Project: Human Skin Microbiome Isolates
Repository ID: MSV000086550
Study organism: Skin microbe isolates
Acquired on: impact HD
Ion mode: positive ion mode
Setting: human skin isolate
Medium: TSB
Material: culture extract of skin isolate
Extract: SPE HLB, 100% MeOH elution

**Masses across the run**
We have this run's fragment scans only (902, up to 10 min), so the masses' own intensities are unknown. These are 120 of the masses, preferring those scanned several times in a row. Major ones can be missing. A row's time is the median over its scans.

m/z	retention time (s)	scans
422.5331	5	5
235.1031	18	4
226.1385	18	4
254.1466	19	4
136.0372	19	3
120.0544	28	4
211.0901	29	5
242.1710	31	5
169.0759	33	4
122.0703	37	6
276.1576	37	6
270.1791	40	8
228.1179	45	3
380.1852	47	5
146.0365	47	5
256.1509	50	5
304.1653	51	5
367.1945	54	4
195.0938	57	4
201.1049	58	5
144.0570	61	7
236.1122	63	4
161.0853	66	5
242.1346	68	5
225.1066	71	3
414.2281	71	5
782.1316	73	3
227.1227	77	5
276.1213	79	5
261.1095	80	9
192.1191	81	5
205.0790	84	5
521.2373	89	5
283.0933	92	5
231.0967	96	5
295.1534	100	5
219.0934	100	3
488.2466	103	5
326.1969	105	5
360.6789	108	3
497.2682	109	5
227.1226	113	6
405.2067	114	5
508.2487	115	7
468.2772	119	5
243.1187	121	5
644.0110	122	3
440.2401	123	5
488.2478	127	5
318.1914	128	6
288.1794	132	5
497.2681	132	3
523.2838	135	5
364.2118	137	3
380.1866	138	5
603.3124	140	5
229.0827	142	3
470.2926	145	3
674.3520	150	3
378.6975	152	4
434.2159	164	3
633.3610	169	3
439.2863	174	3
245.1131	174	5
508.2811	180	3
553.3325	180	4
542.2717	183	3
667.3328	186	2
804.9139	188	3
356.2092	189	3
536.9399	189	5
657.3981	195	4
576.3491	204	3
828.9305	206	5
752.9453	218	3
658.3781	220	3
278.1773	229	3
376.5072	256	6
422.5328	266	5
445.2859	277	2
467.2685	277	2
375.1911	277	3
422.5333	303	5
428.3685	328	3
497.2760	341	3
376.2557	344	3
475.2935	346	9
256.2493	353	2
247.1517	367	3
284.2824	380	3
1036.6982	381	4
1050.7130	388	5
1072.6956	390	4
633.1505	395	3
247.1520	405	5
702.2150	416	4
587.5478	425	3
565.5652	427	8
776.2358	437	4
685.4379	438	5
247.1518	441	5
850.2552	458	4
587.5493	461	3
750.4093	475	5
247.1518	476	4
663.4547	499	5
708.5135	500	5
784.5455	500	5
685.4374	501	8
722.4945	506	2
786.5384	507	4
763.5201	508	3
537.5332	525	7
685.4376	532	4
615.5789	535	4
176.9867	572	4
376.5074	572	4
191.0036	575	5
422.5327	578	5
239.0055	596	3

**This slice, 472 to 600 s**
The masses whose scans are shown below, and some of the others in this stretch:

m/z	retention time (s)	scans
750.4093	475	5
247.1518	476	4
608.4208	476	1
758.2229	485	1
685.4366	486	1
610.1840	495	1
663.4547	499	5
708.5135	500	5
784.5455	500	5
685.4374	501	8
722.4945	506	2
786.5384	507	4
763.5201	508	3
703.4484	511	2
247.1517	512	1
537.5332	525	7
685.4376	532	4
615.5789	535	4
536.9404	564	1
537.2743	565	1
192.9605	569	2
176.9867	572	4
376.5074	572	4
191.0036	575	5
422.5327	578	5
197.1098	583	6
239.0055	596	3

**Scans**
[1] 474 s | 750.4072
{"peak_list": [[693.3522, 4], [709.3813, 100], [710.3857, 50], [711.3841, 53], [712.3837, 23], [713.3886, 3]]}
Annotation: Formula candidates: C39H60NO13+, score 0.31.

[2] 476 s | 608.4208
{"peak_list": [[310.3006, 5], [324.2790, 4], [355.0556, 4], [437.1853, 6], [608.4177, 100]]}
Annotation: Best ion formula, uncertain: C31H64NO6P2+. This scan alone may not settle the call.

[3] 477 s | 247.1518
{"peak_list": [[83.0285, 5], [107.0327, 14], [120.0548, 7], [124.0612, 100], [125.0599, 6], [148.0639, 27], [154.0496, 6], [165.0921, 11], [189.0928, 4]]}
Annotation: Not annotated.

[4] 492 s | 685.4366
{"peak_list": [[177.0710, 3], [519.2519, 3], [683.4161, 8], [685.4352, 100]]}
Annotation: Ion formula C42H63NaO4P+; adduct and structure open. This ion alone may not settle the call.

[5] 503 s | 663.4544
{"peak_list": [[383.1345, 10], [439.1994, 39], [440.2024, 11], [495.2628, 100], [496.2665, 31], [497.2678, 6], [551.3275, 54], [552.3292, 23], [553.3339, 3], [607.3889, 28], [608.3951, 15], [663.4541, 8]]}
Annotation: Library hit: Tris(2,4-di-tert-butylphenyl)phosphate; C42H63O4P; [M+H]+; CC(C)(C)c1ccc(OP(=O)(Oc2ccc(C(C)(C)C)cc2C(C)(C)C)Oc2ccc(C(C)(C)C)cc2C(C)(C)C)c(C(C)(C)C)c1. Compound class: Organic acids and derivatives / Organic phosphoric acids and derivatives.
Peak assignments:
551.3275 C34H48O4P+
663.4541 C42H64O4P+ (precursor)

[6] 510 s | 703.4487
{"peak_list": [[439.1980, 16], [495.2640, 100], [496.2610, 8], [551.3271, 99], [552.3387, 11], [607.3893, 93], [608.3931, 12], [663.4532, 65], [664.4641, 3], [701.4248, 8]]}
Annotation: Best ion formula, uncertain: C42H65NaO5P+. Estimated probability 0.87.
Peak assignments:
495.2640 C28H41NaO4P+

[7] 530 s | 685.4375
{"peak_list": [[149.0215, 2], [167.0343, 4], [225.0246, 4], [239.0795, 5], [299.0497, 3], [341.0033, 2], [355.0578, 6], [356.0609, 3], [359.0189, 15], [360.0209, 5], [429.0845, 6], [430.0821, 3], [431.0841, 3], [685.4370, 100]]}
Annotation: Best ion formula, uncertain: C42H63NaO4P+. This ion alone may not settle the call.

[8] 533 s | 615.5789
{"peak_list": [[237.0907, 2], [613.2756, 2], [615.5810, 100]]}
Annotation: Best ion formula, uncertain: C38H76N2NaO2+. This scan alone may not settle the call.

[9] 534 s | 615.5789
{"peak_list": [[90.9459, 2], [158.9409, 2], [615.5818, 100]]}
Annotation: Best ion formula, uncertain: C38H76N2NaO2+. This scan alone may not settle the call.

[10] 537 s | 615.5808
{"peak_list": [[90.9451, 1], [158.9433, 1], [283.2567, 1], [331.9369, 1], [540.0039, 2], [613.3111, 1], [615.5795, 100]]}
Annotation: Best ion formula, uncertain: C38H76N2NaO2+. This scan alone may not settle the call.

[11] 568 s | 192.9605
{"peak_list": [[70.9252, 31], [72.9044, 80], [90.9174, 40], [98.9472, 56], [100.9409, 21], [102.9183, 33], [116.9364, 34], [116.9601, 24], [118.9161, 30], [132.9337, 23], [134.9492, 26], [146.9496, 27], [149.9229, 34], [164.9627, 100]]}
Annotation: Reads as inorganic or metal-containing ion. Estimated probability 0.80.

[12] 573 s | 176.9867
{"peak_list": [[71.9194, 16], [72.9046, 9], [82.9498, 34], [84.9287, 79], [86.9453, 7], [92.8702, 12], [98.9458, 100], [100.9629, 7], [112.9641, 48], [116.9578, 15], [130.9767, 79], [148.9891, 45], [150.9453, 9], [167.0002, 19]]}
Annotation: Reads as inorganic or metal-containing ion. Estimated probability 0.80.

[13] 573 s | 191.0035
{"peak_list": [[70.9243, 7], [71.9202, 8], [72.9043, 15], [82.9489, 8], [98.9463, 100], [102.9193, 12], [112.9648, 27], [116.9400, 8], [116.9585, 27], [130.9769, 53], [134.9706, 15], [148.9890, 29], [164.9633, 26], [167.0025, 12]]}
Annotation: Reads as inorganic or metal-containing ion. Estimated probability 0.80.

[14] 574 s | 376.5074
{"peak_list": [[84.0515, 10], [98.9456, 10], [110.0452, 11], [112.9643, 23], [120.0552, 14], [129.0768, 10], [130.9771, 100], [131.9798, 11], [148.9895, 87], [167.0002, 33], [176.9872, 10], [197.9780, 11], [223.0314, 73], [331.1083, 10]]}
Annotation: Reads as inorganic or metal-containing ion. This scan alone may not settle the call. Estimated probability 0.78.

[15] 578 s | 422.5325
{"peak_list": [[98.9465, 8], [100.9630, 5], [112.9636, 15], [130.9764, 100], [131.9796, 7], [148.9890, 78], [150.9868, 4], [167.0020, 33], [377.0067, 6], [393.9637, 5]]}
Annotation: Reads as inorganic or metal-containing ion. Estimated probability 0.80.

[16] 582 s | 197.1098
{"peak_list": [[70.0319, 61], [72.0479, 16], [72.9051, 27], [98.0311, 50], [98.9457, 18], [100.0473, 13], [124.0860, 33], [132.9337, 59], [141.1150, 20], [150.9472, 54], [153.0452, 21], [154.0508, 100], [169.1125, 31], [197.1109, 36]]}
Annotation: Reads as inorganic or metal-containing ion. This scan alone may not settle the call. Estimated probability 0.78.

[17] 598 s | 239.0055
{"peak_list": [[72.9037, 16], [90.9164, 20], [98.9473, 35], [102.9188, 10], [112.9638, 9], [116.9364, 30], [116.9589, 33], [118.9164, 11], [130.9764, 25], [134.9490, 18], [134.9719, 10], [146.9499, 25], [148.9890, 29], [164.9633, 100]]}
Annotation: Reads as inorganic or metal-containing ion. Estimated probability 0.80.

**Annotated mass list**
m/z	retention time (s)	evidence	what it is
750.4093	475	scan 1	unassigned
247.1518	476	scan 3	unassigned
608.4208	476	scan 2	tentatively C31H64NO6P2+
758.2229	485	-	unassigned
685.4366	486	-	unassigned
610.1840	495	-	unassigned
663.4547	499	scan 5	putatively Tris(2,4-di-tert-butylphenyl)phosphate, C42H63O4P [M+H]+, usually a lab contaminant
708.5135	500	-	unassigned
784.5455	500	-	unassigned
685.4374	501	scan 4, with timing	probably [M+Na]+ of the molecule that gives 663.4547 (putatively Tris(2,4-di-tert-butylphenyl)phosphate), usually a lab contaminant
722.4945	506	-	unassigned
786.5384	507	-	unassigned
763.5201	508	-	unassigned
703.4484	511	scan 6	tentatively C42H65NaO5P+
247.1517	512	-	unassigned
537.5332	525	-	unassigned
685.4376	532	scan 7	tentatively C42H63NaO4P+
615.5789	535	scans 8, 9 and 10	tentatively C38H76N2NaO2+
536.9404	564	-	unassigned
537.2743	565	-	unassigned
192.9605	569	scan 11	probably an inorganic or metal-containing ion
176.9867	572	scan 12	probably an inorganic or metal-containing ion
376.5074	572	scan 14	probably an inorganic or metal-containing ion
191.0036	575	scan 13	probably an inorganic or metal-containing ion
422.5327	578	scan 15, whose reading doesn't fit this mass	unassigned
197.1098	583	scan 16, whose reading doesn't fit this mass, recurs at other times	unassigned (perhaps background, or a peak's tail)
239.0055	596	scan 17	probably an inorganic or metal-containing ion

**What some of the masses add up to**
- At 499 s, 2 masses probably come from one molecule, putatively Tris(2,4-di-tert-butylphenyl)phosphate (C42H63O4P), usually a lab contaminant: 663.4547 [M+H]+ and 685.4374 [M+Na]+.